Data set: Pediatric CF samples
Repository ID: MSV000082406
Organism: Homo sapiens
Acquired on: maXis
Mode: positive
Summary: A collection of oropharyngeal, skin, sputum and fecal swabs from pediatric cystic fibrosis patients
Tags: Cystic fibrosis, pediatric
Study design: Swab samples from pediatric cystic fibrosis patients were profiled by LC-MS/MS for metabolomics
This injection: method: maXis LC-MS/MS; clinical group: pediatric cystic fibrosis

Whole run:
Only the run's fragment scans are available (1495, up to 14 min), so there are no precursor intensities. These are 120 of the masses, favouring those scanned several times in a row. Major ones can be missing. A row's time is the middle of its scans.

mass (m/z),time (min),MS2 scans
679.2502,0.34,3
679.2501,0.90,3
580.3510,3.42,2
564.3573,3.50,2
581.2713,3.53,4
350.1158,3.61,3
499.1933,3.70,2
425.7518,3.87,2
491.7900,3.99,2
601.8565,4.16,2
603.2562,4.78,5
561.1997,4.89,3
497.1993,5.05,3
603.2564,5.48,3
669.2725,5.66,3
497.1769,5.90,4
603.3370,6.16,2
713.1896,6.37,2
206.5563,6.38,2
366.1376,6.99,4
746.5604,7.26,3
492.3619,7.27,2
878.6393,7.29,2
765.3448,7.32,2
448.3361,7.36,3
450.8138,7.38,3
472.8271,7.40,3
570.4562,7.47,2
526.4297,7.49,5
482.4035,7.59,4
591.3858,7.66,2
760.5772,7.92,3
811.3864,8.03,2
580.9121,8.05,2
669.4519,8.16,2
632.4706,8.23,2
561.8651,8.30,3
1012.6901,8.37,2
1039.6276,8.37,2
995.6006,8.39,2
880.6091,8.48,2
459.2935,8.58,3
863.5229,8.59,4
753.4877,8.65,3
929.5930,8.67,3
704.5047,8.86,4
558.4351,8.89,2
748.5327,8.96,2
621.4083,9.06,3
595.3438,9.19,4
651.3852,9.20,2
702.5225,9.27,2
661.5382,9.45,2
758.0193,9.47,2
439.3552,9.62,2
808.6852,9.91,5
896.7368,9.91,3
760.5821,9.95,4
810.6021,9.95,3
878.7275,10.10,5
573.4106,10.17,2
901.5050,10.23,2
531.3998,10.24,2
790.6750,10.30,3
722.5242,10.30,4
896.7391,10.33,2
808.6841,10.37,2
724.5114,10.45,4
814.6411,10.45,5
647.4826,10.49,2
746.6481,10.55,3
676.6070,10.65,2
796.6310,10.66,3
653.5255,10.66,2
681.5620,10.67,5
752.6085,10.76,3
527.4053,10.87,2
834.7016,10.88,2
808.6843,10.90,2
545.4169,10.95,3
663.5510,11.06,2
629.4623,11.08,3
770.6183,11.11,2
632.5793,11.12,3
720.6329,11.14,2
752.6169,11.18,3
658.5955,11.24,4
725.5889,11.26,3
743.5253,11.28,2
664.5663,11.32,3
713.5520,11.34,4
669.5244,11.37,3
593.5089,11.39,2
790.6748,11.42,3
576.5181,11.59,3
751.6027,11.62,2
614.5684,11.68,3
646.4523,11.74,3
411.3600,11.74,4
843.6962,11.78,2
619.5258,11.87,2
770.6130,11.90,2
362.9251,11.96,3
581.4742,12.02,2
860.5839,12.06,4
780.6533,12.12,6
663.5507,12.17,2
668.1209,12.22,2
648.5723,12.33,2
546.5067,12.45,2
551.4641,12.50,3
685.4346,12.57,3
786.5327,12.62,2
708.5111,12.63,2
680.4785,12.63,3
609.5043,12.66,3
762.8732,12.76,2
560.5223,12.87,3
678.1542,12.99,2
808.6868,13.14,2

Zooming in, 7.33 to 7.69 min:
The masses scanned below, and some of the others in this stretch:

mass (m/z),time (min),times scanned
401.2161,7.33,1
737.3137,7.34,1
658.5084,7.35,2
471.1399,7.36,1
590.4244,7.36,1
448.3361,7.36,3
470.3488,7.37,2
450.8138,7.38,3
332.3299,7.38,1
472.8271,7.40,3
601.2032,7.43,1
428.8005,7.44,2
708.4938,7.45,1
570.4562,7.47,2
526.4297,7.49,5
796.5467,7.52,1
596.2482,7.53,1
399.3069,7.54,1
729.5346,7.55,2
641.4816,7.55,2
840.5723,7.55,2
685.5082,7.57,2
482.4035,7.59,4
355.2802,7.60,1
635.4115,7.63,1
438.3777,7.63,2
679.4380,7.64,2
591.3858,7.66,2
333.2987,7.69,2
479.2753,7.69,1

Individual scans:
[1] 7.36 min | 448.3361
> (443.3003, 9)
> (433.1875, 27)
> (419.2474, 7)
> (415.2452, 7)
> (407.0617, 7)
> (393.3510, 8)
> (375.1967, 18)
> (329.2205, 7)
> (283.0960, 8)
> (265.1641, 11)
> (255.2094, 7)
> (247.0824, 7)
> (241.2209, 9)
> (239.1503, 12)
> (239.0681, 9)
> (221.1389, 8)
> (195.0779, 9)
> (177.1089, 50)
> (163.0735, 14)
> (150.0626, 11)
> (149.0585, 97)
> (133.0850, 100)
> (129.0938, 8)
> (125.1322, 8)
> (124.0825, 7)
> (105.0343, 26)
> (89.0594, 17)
Best ion formula, uncertain: C25H47NNaO4+. This ion alone may not settle the call.
Peak assignments:
- 239.1503 = C13H21NO3+•
- 149.0585 = C9H9O2+
- 125.1322 = C9H17+

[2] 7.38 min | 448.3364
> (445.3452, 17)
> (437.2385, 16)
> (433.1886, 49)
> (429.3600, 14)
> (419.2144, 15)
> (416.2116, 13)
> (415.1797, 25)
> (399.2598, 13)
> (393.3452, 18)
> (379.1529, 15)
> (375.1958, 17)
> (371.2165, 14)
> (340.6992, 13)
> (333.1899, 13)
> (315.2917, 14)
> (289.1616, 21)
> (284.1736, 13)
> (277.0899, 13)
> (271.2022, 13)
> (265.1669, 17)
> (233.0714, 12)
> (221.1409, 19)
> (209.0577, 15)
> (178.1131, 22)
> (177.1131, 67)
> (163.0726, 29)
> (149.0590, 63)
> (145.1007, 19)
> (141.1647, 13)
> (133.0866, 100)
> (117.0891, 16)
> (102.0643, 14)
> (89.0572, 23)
Best ion formula, uncertain: C25H47NNaO4+. This ion alone may not settle the call.

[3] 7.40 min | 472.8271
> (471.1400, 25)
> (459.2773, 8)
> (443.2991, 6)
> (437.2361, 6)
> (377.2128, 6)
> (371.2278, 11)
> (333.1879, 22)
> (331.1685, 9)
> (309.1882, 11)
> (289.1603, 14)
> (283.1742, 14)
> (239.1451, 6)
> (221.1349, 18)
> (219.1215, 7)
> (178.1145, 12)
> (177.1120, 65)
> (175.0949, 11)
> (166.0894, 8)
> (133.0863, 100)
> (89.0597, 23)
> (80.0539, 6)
By mass alone: 133.0863 C6H13O3+, 89.0597 C4H9O2+. No formula scored well. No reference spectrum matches.

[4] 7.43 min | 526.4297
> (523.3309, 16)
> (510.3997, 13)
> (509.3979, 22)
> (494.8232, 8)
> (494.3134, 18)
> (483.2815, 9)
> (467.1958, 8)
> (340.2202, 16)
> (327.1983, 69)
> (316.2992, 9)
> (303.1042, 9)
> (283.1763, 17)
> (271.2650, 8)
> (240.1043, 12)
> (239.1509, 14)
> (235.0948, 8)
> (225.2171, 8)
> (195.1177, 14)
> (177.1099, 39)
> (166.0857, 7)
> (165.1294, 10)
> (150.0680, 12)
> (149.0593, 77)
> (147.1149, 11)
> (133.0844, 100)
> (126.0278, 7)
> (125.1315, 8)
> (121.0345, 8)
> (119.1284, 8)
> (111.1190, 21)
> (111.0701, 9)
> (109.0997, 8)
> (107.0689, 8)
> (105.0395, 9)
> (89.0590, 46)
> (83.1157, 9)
Best ion formula, uncertain: C27H60NO8+.

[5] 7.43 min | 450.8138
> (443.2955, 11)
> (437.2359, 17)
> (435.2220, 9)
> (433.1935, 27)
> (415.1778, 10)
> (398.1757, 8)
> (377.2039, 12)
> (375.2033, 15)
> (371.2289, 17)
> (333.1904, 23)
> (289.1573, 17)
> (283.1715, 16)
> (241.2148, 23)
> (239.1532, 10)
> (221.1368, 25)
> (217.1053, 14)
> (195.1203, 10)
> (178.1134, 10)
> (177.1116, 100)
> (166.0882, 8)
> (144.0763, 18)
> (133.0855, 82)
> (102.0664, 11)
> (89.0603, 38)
By mass alone: 144.0763 C5H10N3O2+, 133.0855 C6H13O3+. No formula scored well. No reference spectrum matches.

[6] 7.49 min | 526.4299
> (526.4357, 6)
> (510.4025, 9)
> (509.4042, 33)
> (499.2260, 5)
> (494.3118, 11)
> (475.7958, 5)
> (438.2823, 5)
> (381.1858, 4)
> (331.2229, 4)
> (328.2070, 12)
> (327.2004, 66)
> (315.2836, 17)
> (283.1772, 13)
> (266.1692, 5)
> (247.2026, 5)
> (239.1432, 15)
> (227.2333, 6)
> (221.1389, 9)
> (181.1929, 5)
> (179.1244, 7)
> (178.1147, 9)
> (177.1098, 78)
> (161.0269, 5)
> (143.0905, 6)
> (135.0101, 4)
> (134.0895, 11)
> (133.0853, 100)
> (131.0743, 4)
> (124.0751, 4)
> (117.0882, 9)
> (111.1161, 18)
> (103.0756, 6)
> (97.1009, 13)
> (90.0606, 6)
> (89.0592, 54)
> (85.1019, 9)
Best ion formula, uncertain: C27H60NO8+.
Ranked candidates for C27H56O8 [M+NH4]+:
- CCCCCCCCCCCCCOCCOCCOCCOCCOCCOCCOCCO 6%
- CC(C)CCCCCCCCCCOCCOCCOCCOCCOCCOCCOCCO 4%
- something else 90%
Peak assignments:
- 526.4357 = C27H60NO8+ (precursor)
- 509.4042 = C27H57O8+ (loss of NH3)
- 327.2004 = C14H31O8+
- 111.1161 = C8H15+
- 103.0756 = C5H11O2+
- 97.1009 = C7H13+
- 85.1019 = C6H13+

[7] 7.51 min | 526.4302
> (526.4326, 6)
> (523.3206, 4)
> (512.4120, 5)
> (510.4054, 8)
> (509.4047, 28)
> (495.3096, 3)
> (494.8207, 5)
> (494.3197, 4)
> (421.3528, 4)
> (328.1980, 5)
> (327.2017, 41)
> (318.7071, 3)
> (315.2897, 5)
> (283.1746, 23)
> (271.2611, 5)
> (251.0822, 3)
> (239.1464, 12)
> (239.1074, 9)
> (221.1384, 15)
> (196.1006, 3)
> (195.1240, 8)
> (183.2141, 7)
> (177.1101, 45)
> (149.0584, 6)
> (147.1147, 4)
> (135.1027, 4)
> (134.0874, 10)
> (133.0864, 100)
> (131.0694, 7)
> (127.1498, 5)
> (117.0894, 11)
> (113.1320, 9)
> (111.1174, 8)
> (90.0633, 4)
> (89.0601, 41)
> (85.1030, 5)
Likely formula C27H56O8 ([M+NH4]+, ion C27H60NO8+). A better scan would help confirm this.
Ranked candidates for C27H56O8 [M+NH4]+:
- CCCCCCCCCCCCCOCCOCCOCCOCCOCCOCCOCCO 21%
- CC(C)CCCCCCCCCCOCCOCCOCCOCCOCCOCCOCCO 13%
- something else 66%
Peak assignments:
- 526.4326 = C27H60NO8+ (precursor)
- 509.4047 = C27H57O8+ (loss of NH3)
- 327.2017 = C14H31O8+
- 283.1746 = C12H27O7+
- 271.2611 = C17H35O2+
- 149.0584 = C9H9O2+
- 131.0694 = C6H11O3+
- 113.1320 = C8H17+
- 111.1174 = C8H15+

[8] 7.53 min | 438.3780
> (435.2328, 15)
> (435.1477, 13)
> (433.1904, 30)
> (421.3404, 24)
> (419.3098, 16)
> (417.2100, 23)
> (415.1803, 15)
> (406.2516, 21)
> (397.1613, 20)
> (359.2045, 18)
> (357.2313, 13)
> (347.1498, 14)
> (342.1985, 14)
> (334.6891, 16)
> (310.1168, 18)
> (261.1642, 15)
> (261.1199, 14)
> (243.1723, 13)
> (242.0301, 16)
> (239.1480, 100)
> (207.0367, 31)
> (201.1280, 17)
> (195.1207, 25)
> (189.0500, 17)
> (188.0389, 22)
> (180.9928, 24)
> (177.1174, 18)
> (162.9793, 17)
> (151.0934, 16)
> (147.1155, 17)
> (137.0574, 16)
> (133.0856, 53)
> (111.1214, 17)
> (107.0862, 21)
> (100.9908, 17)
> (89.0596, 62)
Best ion formula, uncertain: C23H52NO6+. Some main peaks are unassigned, so the spectrum may be mixed.

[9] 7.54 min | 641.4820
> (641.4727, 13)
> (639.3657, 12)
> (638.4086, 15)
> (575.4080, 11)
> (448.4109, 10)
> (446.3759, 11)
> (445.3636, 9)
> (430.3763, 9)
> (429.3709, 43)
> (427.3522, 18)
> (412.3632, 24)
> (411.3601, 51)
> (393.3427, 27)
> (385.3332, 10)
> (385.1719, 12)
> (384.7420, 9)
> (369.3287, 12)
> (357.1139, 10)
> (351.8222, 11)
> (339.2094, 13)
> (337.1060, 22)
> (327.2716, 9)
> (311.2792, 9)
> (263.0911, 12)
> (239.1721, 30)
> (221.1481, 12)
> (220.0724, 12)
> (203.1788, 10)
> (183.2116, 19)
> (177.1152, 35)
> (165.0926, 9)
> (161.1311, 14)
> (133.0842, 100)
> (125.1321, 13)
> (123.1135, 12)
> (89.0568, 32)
Best ion formula, uncertain: C33H69O11+. A better scan would help confirm this. Some main peaks are unassigned, so the spectrum may be mixed.

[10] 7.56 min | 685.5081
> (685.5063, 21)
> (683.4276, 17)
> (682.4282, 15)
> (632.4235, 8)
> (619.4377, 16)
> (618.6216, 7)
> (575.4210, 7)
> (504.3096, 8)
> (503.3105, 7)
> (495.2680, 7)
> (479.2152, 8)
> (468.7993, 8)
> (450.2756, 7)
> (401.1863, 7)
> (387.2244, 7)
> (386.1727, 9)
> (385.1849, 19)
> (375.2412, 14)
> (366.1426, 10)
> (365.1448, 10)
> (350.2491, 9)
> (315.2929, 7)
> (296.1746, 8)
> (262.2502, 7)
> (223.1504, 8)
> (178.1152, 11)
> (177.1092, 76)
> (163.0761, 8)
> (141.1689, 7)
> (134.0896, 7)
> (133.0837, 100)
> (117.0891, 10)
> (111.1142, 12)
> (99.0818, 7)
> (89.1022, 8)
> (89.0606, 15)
Best ion formula, uncertain: C35H73O12+. A better scan would help confirm this. Some main peaks are unassigned, so the spectrum may be mixed.

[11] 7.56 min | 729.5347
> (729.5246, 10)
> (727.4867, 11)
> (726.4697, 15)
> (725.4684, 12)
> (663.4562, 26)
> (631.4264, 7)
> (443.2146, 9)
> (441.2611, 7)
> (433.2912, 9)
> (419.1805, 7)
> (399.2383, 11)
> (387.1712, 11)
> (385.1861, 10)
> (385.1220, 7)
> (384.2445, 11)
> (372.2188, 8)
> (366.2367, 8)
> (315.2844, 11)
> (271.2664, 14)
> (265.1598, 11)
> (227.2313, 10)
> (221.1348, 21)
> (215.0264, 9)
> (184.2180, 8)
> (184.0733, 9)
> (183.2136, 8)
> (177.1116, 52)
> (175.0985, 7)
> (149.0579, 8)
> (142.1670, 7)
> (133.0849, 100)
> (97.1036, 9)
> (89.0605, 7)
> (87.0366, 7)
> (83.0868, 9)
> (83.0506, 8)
Likely formula C37H76O13 ([M+H]+, ion C37H77O13+).
Ranked candidates for C37H76O13 [M+H]+:
- CCCCCCCCCCCCCOCCOCCOCCOCCOCCOCCOCCOCCOCCOCCOCCOCCO 11%
- CC(C)CCCCCCCCCCOCCOCCOCCOCCOCCOCCOCCOCCOCCOCCOCCOCCO 5%
- something else 84%
Peak assignments:
- 631.4264 = C30H63O13+ (loss of C7H14)
- 399.2383 = C21H35O7+
- 385.1861 = C19H29O8+
- 177.1116 = C8H17O4+
- 133.0849 = C6H13O3+

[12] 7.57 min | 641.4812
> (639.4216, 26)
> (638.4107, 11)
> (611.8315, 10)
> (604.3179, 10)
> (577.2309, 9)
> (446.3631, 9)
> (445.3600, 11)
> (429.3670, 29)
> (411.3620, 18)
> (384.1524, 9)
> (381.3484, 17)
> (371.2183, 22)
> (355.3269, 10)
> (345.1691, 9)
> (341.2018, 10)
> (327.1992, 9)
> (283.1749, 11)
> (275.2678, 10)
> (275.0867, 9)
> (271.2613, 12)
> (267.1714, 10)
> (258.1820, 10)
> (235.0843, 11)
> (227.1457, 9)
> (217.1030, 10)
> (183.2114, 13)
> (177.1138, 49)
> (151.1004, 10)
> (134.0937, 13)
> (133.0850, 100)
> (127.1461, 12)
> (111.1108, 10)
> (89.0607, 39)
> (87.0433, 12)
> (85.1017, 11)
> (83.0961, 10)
Likely formula C33H68O11 ([M+H]+, ion C33H69O11+).

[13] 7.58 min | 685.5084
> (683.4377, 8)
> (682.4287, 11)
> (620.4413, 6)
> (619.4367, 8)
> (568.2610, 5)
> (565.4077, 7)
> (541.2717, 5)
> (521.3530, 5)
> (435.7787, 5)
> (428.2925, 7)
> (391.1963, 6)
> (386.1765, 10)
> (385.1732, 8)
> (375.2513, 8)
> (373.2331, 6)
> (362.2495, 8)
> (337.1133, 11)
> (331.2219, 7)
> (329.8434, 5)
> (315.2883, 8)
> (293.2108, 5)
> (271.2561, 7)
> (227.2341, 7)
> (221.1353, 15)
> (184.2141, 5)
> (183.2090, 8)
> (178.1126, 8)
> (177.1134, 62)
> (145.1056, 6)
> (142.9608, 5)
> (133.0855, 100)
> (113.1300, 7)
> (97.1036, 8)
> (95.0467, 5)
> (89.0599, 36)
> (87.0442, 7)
Best ion formula, uncertain: C35H73O12+.
Ranked candidates for C35H72O12 [M+H]+:
- CCCCCCCCCCCCCOCCOCCOCCOCCOCCOCCOCCOCCOCCOCCOCCO 13%
- CC(C)CCCCCCCCCCOCCOCCOCCOCCOCCOCCOCCOCCOCCOCCOCCO 4%
- something else 83%
Peak assignments:
- 619.4367 = C33H63O10+
- 375.2513 = C23H35O4+
- 315.2883 = C19H39O3+
- 293.2108 = C18H29O3+
- 133.0855 = C6H13O3+
- 89.0599 = C4H9O2+
- 87.0442 = C4H7O2+

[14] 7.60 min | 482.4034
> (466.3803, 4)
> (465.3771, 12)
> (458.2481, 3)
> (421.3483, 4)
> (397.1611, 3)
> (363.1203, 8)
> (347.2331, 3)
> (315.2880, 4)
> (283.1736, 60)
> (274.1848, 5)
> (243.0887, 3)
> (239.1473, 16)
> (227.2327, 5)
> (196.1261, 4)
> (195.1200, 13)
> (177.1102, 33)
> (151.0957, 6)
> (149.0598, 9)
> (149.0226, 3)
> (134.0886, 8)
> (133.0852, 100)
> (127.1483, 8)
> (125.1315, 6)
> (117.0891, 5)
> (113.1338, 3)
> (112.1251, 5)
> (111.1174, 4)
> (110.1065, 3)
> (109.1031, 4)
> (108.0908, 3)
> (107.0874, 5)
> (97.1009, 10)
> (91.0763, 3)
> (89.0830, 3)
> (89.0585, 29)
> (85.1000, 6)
Likely formula C25H52O7 ([M+NH4]+, ion C25H56NO7+). A better scan would help confirm this.
Peak assignments:
- 465.3771 = C25H53O7+ (loss of NH3)
- 283.1736 = C12H27O7+
- 239.1473 = C10H23O6+
- 151.0957 = C6H15O4+
- 149.0598 = C9H9O2+
- 127.1483 = C9H19+
- 125.1315 = C9H17+
- 111.1174 = C8H15+
- 97.1009 = C7H13+
- 85.1000 = C6H13+

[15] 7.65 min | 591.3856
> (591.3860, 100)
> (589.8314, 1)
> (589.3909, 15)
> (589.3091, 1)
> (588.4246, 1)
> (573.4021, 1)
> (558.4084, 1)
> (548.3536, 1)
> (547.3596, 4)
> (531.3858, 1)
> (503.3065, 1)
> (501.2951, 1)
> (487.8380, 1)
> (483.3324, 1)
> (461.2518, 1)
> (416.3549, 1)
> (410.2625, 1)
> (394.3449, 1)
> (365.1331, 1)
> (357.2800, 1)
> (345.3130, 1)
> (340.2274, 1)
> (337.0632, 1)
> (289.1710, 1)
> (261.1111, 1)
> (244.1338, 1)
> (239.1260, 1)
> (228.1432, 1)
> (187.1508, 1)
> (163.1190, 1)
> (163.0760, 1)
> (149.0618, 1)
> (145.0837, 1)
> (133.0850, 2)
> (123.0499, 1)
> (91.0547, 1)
Best ion formula, uncertain: C29H60KO9+. This ion alone may not settle the call.

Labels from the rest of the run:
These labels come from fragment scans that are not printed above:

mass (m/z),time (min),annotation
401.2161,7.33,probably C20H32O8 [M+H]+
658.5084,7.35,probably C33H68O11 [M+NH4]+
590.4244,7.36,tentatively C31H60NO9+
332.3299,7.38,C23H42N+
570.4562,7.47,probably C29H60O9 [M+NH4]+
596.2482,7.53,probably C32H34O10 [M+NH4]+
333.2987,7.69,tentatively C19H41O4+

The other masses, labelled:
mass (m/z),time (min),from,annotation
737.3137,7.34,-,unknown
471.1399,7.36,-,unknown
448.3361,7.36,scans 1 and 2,"tentatively C25H47NNaO4+, in a PEG-type series, so probably a contaminant"
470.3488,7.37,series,"probably a PEG-type polymer or detergent, one of a series 44.026 Da apart in neutral mass"
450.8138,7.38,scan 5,unknown
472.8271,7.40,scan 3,unknown
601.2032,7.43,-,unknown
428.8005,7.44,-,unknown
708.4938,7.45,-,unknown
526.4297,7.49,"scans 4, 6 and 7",probably C27H56O8 [M+NH4]+
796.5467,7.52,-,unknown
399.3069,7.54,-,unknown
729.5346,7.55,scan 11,probably C37H76O13 [M+H]+
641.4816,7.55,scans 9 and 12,probably C33H68O11 [M+H]+
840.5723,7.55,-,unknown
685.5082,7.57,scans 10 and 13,tentatively C35H73O12+ (the spectrum may be mixed)
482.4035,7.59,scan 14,probably C25H52O7 [M+NH4]+
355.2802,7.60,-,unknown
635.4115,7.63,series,"probably a PEG-type polymer or detergent, one of a series 44.026 Da apart in neutral mass"
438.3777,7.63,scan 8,tentatively C23H52NO6+ (the spectrum may be mixed)
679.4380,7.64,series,"probably a PEG-type polymer or detergent, one of a series 44.026 Da apart in neutral mass"
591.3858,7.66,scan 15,"tentatively C29H60KO9+, in a PEG-type series, so probably a contaminant"
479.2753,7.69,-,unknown